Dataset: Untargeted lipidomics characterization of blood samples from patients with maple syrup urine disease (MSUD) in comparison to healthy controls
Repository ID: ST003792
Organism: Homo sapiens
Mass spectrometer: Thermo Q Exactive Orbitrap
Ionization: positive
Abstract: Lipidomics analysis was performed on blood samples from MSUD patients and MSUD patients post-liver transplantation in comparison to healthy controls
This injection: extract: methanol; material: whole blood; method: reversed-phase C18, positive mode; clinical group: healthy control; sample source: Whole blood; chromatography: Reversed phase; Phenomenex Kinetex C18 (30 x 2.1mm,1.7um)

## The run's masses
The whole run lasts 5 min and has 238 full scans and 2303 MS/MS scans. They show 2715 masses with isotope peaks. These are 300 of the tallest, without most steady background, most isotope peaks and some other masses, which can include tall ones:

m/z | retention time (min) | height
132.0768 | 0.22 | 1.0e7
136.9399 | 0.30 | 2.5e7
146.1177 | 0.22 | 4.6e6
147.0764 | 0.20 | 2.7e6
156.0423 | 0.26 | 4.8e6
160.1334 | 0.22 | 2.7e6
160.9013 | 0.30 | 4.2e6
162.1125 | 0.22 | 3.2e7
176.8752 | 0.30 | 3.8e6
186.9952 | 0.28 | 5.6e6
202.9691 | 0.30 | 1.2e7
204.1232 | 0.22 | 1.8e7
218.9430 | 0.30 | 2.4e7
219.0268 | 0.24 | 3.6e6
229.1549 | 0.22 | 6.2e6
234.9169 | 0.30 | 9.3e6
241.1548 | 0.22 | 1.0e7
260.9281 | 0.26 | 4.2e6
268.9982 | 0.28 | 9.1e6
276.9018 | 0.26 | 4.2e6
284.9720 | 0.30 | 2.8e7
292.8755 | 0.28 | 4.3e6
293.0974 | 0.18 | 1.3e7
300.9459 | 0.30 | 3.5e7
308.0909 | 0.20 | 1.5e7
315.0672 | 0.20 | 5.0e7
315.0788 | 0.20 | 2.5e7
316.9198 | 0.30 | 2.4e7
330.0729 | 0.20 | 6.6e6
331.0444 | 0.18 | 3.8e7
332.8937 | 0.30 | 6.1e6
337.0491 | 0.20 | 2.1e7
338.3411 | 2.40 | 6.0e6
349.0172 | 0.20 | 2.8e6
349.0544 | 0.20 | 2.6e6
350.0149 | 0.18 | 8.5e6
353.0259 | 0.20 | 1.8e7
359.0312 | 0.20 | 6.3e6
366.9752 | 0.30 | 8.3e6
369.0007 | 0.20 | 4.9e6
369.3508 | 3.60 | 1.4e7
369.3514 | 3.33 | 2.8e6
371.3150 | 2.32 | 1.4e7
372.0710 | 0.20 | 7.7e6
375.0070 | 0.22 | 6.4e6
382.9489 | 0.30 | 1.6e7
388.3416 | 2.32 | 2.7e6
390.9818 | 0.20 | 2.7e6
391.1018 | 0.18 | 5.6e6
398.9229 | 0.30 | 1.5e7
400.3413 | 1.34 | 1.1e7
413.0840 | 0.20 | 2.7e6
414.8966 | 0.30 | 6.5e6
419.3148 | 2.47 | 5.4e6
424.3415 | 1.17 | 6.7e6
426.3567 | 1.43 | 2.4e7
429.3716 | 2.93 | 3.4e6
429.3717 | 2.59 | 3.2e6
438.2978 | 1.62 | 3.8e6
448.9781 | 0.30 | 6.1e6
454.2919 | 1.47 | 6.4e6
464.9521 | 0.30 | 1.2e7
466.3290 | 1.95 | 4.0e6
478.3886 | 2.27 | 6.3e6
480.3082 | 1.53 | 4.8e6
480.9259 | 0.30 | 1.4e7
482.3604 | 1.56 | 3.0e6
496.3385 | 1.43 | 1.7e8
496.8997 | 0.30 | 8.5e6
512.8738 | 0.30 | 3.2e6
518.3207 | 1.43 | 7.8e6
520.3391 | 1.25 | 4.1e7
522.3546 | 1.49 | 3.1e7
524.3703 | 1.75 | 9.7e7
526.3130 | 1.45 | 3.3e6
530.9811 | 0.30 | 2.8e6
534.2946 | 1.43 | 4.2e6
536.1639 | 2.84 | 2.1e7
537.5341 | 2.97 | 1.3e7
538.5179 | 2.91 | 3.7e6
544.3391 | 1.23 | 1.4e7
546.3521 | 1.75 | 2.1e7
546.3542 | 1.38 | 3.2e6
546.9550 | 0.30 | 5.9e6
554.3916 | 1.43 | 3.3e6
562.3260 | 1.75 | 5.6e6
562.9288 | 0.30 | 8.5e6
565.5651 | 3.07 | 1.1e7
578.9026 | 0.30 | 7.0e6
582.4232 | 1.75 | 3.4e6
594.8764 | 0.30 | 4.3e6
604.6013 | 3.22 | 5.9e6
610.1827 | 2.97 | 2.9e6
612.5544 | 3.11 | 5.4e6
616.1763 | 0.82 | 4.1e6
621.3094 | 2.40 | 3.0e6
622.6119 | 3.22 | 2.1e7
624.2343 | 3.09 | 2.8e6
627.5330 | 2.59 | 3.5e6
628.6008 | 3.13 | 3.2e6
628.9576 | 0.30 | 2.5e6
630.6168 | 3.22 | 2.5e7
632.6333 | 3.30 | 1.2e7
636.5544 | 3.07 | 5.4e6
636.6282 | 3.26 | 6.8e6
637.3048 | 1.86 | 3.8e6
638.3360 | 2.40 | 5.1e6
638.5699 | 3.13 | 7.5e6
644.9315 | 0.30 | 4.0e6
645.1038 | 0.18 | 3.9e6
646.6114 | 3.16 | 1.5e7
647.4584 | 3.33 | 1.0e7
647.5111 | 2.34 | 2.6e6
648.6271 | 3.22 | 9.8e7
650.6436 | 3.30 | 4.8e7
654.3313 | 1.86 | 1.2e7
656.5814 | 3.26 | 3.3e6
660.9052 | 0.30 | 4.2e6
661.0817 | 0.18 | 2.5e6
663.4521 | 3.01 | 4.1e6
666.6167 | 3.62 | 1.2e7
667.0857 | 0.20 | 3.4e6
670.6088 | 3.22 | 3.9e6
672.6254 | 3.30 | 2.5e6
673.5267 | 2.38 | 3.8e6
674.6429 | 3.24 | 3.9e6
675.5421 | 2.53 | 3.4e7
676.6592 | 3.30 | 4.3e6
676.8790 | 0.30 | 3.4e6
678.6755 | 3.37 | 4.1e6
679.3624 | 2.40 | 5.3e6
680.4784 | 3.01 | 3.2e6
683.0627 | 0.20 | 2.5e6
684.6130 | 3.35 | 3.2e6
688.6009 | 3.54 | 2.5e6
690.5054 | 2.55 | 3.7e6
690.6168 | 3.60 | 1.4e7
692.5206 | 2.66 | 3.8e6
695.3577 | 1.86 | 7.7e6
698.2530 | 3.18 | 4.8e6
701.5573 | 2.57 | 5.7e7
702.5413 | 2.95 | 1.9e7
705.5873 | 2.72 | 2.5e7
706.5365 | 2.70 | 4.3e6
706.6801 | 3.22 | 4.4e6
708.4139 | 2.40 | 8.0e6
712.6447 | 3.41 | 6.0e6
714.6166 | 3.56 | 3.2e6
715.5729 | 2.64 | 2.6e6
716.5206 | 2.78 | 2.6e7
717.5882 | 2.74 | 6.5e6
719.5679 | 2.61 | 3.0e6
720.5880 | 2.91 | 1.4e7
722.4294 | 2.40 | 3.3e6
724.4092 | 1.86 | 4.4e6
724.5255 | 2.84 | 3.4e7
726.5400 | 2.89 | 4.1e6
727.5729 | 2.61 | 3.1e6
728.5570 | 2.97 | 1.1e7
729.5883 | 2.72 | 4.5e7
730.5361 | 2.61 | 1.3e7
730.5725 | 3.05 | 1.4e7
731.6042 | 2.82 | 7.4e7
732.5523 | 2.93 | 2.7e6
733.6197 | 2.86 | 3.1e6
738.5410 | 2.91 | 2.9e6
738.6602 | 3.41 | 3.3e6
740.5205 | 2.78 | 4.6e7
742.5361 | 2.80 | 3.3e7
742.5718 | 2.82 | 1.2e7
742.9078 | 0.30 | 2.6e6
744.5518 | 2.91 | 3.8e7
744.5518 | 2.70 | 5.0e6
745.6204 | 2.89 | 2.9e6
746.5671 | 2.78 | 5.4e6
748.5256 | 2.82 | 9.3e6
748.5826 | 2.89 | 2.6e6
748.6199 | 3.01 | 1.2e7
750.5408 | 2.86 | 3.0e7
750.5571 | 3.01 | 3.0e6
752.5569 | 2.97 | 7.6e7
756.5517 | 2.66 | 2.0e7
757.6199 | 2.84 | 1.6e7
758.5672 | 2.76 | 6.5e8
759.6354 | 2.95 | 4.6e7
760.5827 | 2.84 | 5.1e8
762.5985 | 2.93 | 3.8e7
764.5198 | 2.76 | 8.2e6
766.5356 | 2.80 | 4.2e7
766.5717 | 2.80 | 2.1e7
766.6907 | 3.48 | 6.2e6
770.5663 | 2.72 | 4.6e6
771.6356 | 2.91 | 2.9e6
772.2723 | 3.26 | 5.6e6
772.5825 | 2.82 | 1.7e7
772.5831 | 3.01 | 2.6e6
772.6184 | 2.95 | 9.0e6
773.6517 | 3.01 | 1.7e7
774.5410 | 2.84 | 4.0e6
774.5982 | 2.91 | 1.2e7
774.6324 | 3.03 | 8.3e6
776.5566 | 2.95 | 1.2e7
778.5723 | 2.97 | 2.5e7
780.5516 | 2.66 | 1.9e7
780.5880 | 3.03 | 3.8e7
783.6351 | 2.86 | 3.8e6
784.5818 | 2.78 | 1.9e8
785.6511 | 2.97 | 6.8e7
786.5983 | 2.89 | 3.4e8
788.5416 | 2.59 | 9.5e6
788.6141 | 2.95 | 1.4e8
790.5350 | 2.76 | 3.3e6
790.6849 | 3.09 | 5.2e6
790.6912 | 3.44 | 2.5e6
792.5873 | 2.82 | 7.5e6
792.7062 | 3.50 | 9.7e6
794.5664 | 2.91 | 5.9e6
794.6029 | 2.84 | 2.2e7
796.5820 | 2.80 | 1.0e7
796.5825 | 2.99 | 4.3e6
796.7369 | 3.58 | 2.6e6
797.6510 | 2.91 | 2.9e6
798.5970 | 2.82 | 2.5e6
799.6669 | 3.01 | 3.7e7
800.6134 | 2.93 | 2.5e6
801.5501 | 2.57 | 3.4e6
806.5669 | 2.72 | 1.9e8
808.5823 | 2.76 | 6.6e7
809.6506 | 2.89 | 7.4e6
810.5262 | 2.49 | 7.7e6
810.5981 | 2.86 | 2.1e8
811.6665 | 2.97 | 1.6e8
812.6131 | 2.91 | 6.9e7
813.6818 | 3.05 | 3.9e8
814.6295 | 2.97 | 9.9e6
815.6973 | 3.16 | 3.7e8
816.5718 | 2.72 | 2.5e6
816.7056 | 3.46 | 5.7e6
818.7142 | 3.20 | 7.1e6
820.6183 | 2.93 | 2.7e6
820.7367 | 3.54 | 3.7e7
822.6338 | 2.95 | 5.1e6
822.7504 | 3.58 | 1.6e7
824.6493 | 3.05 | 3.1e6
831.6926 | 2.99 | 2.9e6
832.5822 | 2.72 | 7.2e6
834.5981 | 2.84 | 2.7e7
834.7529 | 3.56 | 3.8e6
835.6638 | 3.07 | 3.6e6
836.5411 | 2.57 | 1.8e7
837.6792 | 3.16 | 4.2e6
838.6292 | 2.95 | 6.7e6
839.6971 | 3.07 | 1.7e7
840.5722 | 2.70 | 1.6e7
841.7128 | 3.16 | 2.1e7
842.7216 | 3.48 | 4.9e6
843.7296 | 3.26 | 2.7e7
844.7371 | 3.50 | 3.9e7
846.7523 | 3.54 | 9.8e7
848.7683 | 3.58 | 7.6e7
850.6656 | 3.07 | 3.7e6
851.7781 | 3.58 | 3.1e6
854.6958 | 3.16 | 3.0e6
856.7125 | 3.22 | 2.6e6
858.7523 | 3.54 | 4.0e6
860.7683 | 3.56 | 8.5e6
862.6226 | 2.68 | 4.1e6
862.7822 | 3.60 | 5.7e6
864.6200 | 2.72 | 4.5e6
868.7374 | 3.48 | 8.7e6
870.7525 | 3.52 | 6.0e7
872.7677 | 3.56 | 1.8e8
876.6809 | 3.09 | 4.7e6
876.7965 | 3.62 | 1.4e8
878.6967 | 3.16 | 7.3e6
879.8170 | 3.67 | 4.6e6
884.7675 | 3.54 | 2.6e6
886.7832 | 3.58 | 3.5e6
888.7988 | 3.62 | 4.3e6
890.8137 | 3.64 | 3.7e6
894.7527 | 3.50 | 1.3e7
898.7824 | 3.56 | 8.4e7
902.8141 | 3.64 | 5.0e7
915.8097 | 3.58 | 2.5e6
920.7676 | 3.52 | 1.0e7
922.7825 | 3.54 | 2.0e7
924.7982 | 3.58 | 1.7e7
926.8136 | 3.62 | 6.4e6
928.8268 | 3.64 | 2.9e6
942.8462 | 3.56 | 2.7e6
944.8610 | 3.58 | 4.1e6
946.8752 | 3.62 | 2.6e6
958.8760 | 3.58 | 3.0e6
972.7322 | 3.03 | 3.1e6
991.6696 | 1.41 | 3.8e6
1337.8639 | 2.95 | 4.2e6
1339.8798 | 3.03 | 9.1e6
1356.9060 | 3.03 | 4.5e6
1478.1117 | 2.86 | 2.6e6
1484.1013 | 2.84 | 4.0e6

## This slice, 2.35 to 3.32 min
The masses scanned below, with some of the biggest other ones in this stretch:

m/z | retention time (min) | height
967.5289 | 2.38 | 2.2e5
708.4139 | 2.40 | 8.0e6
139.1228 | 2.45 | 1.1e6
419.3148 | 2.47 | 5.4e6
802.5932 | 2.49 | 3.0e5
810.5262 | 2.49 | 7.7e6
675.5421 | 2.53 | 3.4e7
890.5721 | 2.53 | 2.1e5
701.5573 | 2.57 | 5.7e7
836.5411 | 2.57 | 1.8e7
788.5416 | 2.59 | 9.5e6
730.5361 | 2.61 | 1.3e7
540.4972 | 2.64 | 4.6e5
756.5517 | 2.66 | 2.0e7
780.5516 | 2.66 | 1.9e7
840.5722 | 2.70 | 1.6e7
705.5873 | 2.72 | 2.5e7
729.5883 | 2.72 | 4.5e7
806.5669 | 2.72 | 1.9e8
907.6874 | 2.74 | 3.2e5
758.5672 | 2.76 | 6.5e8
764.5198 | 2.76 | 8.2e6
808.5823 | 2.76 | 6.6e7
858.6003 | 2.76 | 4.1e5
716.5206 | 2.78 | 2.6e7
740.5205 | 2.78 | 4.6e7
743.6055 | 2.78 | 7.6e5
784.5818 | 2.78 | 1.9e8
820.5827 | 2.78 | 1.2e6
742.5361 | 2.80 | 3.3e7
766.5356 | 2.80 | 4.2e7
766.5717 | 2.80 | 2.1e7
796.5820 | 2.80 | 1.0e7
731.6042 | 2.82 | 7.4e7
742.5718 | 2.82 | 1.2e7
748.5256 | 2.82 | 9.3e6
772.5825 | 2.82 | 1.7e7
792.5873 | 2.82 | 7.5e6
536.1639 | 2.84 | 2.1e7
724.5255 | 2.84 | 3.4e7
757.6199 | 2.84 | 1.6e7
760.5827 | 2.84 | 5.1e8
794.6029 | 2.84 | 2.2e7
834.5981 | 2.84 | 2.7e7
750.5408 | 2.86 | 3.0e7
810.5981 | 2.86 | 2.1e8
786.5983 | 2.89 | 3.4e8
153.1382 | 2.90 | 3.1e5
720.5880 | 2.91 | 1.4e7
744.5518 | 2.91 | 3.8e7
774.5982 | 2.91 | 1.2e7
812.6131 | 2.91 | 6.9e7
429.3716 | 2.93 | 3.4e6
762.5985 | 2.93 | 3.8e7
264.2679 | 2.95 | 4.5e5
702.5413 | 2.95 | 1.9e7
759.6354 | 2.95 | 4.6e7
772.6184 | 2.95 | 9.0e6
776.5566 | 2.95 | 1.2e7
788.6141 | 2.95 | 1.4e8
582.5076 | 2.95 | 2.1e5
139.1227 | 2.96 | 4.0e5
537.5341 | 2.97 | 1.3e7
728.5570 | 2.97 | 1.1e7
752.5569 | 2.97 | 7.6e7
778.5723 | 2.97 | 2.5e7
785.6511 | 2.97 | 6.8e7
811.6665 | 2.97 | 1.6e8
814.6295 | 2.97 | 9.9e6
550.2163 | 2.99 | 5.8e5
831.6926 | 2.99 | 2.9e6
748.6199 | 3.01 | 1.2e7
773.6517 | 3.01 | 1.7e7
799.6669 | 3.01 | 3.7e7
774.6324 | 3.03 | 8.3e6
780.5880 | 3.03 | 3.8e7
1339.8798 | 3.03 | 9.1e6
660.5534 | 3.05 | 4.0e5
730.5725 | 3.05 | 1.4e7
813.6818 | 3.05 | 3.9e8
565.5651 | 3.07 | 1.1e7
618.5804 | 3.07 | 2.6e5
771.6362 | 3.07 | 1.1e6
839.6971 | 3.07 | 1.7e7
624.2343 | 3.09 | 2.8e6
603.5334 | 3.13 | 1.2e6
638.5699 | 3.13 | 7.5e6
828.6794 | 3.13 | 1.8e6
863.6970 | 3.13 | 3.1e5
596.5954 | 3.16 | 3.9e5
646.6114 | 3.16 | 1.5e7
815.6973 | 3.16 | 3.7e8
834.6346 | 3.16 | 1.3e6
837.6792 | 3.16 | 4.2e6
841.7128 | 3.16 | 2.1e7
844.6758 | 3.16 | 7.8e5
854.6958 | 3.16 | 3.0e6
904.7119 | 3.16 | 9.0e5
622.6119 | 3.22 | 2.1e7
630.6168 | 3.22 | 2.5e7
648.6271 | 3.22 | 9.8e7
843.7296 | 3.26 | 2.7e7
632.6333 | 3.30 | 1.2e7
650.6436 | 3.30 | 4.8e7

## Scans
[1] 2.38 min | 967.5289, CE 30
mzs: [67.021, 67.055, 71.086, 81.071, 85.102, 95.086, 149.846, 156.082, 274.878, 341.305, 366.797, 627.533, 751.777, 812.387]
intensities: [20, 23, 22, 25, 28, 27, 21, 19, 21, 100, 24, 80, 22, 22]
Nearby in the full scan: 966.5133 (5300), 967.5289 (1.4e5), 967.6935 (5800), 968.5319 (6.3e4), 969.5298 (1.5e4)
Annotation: C47H85O16P2+; most likely C47H84O16P2 as [M+H]+. No structure assigned.

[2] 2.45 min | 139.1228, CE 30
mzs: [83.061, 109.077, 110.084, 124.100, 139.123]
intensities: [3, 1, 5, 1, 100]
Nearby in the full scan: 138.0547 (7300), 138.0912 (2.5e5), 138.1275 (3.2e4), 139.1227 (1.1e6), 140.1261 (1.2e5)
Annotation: C8H15N2+; most likely C8H14N2 as [M+H]+. No structure assigned. Confidence 0.81.
Peaks:
  139.123 C8H15N2+ precursor
  109.077 C6H9N2+ (C2H6 lost)
  83.061 C4H7N2+ (C4H8 lost)

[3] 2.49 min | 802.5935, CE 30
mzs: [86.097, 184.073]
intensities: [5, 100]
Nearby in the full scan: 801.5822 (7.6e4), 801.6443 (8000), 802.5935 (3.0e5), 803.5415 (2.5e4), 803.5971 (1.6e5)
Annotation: Likely the lipid PC 36:2;O (C44H84NO9P, [M+H]+). Confidence 0.81.
Peaks:
  184.073 C5H15NO4P+
  86.097 C5H12N+

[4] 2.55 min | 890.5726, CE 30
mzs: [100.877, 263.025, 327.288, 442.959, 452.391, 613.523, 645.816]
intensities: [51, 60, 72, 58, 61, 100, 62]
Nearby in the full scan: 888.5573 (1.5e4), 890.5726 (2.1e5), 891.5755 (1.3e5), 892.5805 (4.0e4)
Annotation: Best ion formula, uncertain: C46H85NO13P+.

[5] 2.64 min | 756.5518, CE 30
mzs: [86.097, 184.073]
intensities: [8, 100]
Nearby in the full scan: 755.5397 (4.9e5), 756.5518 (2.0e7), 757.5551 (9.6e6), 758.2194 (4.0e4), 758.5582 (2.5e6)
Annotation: C42H79NO8P+; most likely C42H78NO8P as [M+H]+. No structure assigned. Confidence 0.93. Likely class: Glycerophospholipids.
Peaks:
  184.073 C5H15NO4P+
  86.097 C5H12N+

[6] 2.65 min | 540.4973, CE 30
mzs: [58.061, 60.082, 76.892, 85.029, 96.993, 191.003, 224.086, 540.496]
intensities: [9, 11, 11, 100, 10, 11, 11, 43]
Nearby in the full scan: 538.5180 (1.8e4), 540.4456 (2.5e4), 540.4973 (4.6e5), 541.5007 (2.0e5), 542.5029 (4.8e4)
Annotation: Best ion formula, uncertain: C33H66NO4+. Confidence 0.83.
Peaks:
  540.496 C33H66NO4+ precursor
  96.993 C4HO3+
  85.029 C4H5O2+
  60.082 C3H10N+

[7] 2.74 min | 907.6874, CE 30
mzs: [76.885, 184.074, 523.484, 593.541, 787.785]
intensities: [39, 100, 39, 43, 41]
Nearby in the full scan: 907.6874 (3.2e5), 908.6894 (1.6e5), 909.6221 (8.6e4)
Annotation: C52H96N2O8P+; most likely C52H92NO8P as [M+NH4]+. No structure assigned. Confidence 0.81.
Peaks:
  523.484 C32H63N2O3+
  184.074 C5H15NO4P+

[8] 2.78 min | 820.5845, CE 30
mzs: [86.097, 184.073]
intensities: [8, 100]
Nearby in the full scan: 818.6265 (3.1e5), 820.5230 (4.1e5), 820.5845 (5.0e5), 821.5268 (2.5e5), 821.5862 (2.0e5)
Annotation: Composition C47H83NO8P+; not identified further. Confidence 0.99. Likely class: Glycerophospholipids.
Peaks:
  184.073 C5H15NO4P+
  86.097 C5H12N+

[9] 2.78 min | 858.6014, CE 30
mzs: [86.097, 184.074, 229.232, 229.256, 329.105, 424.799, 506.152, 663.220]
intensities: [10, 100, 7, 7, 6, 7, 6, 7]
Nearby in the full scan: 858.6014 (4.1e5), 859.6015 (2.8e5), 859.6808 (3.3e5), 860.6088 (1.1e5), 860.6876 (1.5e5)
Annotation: phosphatidylcholine; PC 42:8; C50H84NO8P; [M+H]+.
Peaks:
  184.074 C5H15NO4P+
  86.097 C5H12N+

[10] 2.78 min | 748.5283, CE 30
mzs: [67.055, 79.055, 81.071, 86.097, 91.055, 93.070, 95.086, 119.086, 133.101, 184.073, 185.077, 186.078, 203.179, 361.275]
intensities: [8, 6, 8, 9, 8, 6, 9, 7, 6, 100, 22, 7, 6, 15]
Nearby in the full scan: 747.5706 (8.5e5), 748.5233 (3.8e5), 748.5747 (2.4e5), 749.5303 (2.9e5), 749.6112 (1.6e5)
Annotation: Composition C43H75NO7P+; not identified further. Confidence 0.96.
Peaks:
  361.275 C23H37O3+
  184.073 C5H15NO4P+
  133.101 C10H13+
  119.086 C9H11+
  95.086 C7H11+
  93.070 C7H9+
  91.055 C7H7+
  86.097 C5H12N+
  81.071 C6H9+
  79.055 C6H7+
  67.055 C5H7+

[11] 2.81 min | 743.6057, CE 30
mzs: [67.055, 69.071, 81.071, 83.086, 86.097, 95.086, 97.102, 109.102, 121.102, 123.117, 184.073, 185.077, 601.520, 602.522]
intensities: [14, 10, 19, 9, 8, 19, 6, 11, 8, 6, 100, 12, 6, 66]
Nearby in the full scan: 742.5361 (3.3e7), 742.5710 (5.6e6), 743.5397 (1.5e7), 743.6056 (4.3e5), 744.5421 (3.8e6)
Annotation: Likely the lipid SM 37:2;O2 (C42H83N2O6P, [M+H]+). Confidence 0.86. The spectrum may be mixed.
Peaks:
  184.073 C5H15NO4P+
  123.117 C9H15+
  121.102 C9H13+
  109.102 C8H13+
  97.102 C7H13+
  95.086 C7H11+
  86.097 C5H12N+
  83.086 C6H11+
  81.071 C6H9+
  69.071 C5H9+
  67.055 C5H7+

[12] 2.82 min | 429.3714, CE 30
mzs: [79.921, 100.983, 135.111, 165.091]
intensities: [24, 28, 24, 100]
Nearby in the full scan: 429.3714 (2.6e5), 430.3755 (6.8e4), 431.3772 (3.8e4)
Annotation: Best ion formula, uncertain: C29H49O2+. Confidence 0.50.
Peaks:
  165.091 C10H13O2+

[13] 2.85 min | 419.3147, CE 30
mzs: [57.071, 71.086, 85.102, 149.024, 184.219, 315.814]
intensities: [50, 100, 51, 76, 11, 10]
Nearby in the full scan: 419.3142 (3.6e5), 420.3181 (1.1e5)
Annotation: Tentative formulas, best first: C26H43O4+, score 0.90. Under C26H43O4+: fragment formulas: 149.024 C8H5O3+, 85.102 C6H13+, 71.086 C5H11+, 57.071 C4H9+.

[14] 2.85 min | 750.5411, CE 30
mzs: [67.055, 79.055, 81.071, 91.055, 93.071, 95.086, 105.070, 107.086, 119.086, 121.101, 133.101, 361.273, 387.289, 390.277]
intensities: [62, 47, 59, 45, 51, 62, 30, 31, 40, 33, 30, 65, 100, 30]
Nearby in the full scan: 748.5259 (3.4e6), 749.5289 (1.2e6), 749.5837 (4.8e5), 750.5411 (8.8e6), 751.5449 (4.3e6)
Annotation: Composition C43H77NO7P+; not identified further. Confidence 0.96. Likely class: Glycerophospholipids.
Peaks:
  390.277 C24H38O4+•
  133.101 C10H13+
  121.101 C9H13+
  119.086 C9H11+
  107.086 C8H11+
  105.070 C8H9+
  95.086 C7H11+
  93.071 C7H9+
  91.055 C7H7+
  81.071 C6H9+
  79.055 C6H7+
  67.055 C5H7+

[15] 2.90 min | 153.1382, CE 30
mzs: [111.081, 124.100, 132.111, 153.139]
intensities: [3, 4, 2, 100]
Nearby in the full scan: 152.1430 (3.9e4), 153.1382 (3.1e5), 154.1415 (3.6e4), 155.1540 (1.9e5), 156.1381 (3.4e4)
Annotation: Best ion formula, uncertain: C9H17N2+.

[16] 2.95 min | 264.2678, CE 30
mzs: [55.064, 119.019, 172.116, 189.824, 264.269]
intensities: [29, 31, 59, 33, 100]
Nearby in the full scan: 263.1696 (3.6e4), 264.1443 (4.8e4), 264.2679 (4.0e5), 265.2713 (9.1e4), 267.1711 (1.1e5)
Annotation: Best ion formula, uncertain: C18H34N+. May be an in-source fragment. Some main peaks are unassigned, so the spectrum may be mixed.

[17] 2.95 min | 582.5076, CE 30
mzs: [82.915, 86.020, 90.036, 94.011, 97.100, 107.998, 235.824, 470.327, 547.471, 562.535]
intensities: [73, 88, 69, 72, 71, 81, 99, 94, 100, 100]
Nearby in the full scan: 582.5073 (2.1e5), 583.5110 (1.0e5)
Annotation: Best ion formula, uncertain: C35H68NO5+. Some main peaks are unassigned, so the spectrum may be mixed.

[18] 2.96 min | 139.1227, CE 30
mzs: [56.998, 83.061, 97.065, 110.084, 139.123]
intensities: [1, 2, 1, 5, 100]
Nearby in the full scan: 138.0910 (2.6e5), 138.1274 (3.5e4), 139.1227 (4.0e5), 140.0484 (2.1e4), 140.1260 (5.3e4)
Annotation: Composition C8H15N2+; not identified further. Confidence 1.00.
Peaks:
  139.123 C8H15N2+ precursor
  83.061 C4H7N2+ (C4H8 lost)

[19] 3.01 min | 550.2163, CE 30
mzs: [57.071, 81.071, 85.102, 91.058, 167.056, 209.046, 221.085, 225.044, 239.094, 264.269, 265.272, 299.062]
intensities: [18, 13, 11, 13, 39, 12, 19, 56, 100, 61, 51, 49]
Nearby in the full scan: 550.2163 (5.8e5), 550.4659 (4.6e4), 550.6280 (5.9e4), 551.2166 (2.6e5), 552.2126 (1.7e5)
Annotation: Unassigned.

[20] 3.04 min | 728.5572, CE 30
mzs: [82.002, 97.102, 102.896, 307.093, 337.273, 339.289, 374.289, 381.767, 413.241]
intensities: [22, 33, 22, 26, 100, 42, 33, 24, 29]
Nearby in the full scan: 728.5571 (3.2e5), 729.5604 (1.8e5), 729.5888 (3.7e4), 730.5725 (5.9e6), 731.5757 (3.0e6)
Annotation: Composition C41H79NO7P+; not identified further.

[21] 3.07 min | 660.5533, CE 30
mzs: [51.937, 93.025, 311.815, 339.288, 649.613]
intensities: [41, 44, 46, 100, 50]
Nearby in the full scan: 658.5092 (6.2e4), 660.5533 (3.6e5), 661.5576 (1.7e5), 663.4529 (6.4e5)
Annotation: Composition C39H75NNaO5+; not identified further. Another ion of the same compound would help confirm this. Some main peaks are unassigned, so the spectrum may be mixed.

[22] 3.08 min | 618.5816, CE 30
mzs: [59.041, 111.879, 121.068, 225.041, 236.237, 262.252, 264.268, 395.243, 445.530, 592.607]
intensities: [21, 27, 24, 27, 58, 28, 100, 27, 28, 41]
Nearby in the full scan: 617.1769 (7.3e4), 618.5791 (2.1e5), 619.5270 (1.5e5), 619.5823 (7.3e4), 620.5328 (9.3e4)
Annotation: Best ion formula, uncertain: C40H76NO3+.

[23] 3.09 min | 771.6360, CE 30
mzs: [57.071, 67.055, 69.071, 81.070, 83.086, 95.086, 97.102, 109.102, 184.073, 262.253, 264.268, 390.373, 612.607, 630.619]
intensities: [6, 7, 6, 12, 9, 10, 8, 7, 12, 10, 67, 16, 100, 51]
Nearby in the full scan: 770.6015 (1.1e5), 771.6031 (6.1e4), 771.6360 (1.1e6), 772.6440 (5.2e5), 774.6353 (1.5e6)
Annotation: Composition C44H88N2O6P+; not identified further. A better scan would help confirm this. Confidence 0.97.
Peaks:
  630.619 C42H80NO2+
  390.373 C26H48NO+
  264.268 C18H34N+
  184.073 C5H15NO4P+
  109.102 C8H13+
  97.102 C7H13+
  95.086 C7H11+
  83.086 C6H11+
  81.070 C6H9+
  69.071 C5H9+
  67.055 C5H7+
  57.071 C4H9+

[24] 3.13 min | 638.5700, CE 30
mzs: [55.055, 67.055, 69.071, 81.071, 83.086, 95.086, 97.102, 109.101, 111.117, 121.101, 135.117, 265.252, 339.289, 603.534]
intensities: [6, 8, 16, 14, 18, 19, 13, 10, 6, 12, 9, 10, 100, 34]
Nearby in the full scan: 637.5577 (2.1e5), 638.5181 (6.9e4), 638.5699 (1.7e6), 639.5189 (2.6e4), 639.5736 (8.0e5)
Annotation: Lipid: DG 18:1_18:1 (C39H72O5, [M+NH4]+).
Peaks:
  135.117 C10H15+
  121.101 C9H13+
  111.117 C8H15+
  109.101 C8H13+
  97.102 C7H13+
  95.086 C7H11+
  83.086 C6H11+
  81.071 C6H9+
  69.071 C5H9+
  67.055 C5H7+
  55.055 C4H7+

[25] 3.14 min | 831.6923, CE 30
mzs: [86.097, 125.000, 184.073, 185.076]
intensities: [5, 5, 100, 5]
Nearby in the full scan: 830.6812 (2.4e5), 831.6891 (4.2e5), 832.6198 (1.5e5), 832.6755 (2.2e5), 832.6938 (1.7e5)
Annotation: C47H96N2O7P+; most likely C47H95N2O7P as [M+H]+. No structure assigned. A better scan would help confirm this. Confidence 0.71.
Peaks:
  125.000 C2H6O4P+
  86.097 C5H12N+

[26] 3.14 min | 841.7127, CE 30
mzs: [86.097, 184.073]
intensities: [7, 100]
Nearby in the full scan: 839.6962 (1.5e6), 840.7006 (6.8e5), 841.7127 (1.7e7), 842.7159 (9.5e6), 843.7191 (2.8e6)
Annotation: SM 44:2;O2, C49H97N2O6P, [M+H]+; sphingomyelin by its class-specific fragments.
Peaks:
  86.097 C5H12N+

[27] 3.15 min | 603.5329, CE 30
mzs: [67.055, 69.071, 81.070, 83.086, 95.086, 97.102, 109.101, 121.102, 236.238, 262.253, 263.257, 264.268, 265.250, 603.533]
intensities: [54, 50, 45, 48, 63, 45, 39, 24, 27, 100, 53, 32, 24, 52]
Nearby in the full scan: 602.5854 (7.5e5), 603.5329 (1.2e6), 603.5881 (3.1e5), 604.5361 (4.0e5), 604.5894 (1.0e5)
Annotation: Comes out with scan 24, and the two masses fit one molecule, C39H72O5, as [M+NH4]+ there and [M+H-H2O]+ here. Going by this scan only: No confident match or formula.

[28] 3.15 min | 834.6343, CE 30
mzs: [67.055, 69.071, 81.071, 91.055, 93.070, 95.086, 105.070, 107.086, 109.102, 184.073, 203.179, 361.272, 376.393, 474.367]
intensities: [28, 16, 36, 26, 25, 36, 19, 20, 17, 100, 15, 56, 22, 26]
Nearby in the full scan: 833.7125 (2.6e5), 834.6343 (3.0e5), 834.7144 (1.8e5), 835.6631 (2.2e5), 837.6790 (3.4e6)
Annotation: Best ion formula, uncertain: C49H89NO7P+. Confidence 0.80.
Peaks:
  184.073 C5H15NO4P+
  109.102 C8H13+
  107.086 C8H11+
  105.070 C8H9+
  95.086 C7H11+
  93.070 C7H9+
  91.055 C7H7+
  81.071 C6H9+
  69.071 C5H9+
  67.055 C5H7+

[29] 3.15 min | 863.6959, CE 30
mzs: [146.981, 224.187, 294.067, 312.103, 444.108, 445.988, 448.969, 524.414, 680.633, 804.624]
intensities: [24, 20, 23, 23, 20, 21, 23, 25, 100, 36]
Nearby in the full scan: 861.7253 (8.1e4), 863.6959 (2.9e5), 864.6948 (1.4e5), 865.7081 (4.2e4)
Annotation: Elutes with scan 26, and the two masses fit one molecule, C49H97N2O6P, as [M+H]+ there and [M+Na]+ here. Tentatively the lipid SM 44:2;O2 (C49H97N2O6P, [M+Na]+). Confidence 0.59.
Peaks:
  804.624 C46H88NNaO6P+ (C3H9N lost)
  680.633 C44H83NNaO2+
  524.414 C30H57N2O3P+•

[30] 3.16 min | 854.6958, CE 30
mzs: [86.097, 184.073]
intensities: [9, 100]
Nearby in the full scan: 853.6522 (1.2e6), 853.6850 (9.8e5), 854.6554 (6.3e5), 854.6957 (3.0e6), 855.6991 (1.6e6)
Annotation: Lipid: PC O-42:3 (C50H96NO7P, [M+H]+). Only the total of carbons and double bonds is known.
Peaks:
  86.097 C5H12N+

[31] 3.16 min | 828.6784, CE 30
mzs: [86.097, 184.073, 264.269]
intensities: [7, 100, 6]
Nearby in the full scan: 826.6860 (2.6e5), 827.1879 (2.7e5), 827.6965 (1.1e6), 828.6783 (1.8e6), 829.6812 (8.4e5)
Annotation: ether phosphatidylcholine; PC O-40:2; C48H94NO7P; [M+H]+.
Peaks:
  264.269 C18H34N+
  86.097 C5H12N+

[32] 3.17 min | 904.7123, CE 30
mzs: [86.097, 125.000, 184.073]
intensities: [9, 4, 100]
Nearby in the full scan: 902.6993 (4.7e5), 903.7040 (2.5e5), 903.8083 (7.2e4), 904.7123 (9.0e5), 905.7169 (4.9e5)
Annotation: C54H99NO7P+; most likely C54H98NO7P as [M+H]+. No structure assigned. Confidence 0.88.
Peaks:
  184.073 C5H15NO4P+
  125.000 C2H6O4P+
  86.097 C5H12N+

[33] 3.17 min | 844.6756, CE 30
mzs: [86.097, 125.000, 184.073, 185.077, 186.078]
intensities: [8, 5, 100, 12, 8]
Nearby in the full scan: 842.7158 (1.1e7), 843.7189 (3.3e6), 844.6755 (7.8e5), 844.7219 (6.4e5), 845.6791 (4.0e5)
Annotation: Fragments are those of a phosphatidylcholine. Mass fits PC 40:1, C48H94NO8P, as [M+H]+. Sum composition; the individual chains are not resolved.
Peaks:
  125.000 C2H6O4P+
  86.097 C5H12N+

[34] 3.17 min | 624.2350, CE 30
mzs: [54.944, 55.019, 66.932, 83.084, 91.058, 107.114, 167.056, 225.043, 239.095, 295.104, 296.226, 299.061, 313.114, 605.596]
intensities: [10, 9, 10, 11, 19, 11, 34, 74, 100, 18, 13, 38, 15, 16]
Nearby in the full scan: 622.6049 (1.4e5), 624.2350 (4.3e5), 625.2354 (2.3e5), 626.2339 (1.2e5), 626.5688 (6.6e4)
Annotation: Reads as siloxane background ion. Confidence 0.95.

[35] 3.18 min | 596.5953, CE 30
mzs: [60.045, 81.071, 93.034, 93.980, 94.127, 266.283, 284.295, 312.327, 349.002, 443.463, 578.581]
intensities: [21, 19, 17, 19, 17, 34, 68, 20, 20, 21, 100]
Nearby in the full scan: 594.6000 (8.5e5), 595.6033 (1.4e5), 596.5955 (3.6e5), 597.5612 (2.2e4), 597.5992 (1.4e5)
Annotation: Unassigned.

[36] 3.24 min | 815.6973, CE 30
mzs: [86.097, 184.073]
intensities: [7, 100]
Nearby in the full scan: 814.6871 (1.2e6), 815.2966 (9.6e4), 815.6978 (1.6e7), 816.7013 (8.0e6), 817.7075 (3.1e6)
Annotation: Composition C47H96N2O6P+; not identified further.

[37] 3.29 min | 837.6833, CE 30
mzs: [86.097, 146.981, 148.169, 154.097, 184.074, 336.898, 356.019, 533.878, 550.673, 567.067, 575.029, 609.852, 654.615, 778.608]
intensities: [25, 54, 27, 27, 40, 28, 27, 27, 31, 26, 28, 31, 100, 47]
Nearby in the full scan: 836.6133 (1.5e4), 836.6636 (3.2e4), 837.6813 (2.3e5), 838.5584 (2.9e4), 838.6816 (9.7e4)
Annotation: Composition C47H95N2NaO6P+; not identified further. A better scan would help confirm this.

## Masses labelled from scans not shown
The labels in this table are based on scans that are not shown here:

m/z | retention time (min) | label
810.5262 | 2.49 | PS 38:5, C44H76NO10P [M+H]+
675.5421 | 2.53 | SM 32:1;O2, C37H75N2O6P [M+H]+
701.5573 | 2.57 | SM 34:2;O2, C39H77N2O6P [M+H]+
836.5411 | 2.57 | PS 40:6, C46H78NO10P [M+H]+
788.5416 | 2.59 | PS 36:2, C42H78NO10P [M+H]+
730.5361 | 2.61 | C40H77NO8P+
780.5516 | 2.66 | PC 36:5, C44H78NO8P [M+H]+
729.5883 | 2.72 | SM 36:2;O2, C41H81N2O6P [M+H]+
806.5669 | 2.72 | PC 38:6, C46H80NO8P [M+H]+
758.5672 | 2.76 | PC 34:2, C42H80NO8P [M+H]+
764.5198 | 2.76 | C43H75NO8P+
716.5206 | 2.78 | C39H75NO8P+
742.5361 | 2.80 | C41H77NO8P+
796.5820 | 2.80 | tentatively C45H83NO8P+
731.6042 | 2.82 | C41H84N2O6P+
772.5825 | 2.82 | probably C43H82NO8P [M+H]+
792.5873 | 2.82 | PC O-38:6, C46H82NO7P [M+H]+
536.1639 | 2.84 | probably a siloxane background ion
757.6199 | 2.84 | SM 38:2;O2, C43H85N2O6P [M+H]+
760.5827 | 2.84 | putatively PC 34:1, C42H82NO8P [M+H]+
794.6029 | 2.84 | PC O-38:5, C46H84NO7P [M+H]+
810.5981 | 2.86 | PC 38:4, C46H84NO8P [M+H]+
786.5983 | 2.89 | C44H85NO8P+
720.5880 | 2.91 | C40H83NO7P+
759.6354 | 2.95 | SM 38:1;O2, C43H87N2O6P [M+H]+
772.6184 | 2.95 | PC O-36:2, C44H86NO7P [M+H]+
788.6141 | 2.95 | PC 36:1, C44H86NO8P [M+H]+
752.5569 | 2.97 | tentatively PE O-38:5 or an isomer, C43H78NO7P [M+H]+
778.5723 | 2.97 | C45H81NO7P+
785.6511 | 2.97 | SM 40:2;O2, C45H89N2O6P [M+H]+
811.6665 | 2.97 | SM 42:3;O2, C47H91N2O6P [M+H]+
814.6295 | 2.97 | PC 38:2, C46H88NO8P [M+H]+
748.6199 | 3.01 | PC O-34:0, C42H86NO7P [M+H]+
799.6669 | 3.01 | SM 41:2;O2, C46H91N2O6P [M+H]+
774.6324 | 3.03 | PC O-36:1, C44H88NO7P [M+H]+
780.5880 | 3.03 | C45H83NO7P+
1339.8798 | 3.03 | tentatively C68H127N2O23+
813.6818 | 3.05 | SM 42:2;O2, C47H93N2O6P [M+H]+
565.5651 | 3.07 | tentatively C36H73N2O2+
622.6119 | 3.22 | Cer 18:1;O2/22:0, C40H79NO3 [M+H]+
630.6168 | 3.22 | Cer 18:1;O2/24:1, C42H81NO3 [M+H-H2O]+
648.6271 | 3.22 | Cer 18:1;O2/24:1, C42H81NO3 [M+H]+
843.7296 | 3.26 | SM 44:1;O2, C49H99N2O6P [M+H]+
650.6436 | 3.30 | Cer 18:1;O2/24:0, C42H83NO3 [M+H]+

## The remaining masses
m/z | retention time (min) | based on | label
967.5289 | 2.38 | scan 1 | probably C47H84O16P2 [M+H]+
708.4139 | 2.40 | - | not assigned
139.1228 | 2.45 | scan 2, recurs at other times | probably C8H14N2 [M+H]+ (perhaps background, or a peak's tail)
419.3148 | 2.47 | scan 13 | not assigned
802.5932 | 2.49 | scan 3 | likely PC 36:2;O, C44H84NO9P [M+H]+
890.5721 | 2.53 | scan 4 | tentatively C46H85NO13P+
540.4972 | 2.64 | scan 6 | tentatively C33H66NO4+
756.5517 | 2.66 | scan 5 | probably C42H78NO8P [M+H]+
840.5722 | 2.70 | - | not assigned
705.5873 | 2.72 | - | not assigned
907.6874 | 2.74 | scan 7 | probably C52H92NO8P [M+NH4]+
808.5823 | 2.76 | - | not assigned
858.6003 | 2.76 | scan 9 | PC 42:8, C50H84NO8P [M+H]+
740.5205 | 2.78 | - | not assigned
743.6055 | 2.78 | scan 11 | likely SM 37:2;O2, C42H83N2O6P [M+H]+ (the spectrum may be mixed)
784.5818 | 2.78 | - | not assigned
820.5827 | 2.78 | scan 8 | C47H83NO8P+
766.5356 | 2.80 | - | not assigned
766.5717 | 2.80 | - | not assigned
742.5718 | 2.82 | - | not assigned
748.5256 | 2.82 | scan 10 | C43H75NO7P+
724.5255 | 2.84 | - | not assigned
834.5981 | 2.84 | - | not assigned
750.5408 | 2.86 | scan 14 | C43H77NO7P+
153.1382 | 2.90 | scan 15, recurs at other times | tentatively C9H17N2+ (perhaps background, or a peak's tail)
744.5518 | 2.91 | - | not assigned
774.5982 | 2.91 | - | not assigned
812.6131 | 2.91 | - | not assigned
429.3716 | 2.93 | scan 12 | tentatively C29H49O2+
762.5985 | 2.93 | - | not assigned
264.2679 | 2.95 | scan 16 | tentatively C18H34N+ (the spectrum may be mixed)
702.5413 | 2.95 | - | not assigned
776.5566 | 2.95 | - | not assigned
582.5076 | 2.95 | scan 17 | tentatively C35H68NO5+ (the spectrum may be mixed)
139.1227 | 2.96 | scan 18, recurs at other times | C8H15N2+ (perhaps background, or a peak's tail)
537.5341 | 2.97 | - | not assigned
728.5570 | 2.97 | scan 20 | probably C41H79NO7P+
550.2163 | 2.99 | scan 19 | not assigned
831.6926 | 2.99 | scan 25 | probably C47H95N2O7P [M+H]+
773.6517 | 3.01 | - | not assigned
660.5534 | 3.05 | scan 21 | probably C39H75NNaO5+ (the spectrum may be mixed)
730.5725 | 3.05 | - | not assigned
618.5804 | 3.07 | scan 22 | tentatively C40H76NO3+
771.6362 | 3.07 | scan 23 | probably C44H88N2O6P+
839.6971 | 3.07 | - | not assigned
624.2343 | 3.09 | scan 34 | probably a siloxane background ion
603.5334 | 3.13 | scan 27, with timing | probably [M+H-H2O]+ of the molecule that gives 638.5699 (DG 18:1_18:1)
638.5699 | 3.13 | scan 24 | DG 18:1_18:1, C39H72O5 [M+NH4]+
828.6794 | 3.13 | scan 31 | PC O-40:2, C48H94NO7P [M+H]+
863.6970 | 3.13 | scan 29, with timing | probably [M+Na]+ of the molecule that gives 841.7128 (SM 44:2;O2)
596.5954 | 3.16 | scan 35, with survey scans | probably an isotope peak of 593.5963
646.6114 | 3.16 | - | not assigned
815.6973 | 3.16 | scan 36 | probably C47H96N2O6P+
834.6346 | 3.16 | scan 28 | tentatively C49H89NO7P+
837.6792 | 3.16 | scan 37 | probably C47H95N2NaO6P+
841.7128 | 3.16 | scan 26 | SM 44:2;O2, C49H97N2O6P [M+H]+
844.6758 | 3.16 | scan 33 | PC 40:1, C48H94NO8P [M+H]+
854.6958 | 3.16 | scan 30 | PC O-42:3, C50H96NO7P [M+H]+
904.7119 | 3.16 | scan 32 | probably C54H98NO7P [M+H]+
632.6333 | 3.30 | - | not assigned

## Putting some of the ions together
- At 3.13 min, 2 masses probably come from one molecule, DG 18:1_18:1 (C39H72O5): 638.5699 [M+NH4]+ and 603.5334 [M+H-H2O]+.
- At 3.16 min, 2 masses probably come from one molecule, SM 44:2;O2 (C49H97N2O6P): 841.7128 [M+H]+ and 863.6970 [M+Na]+.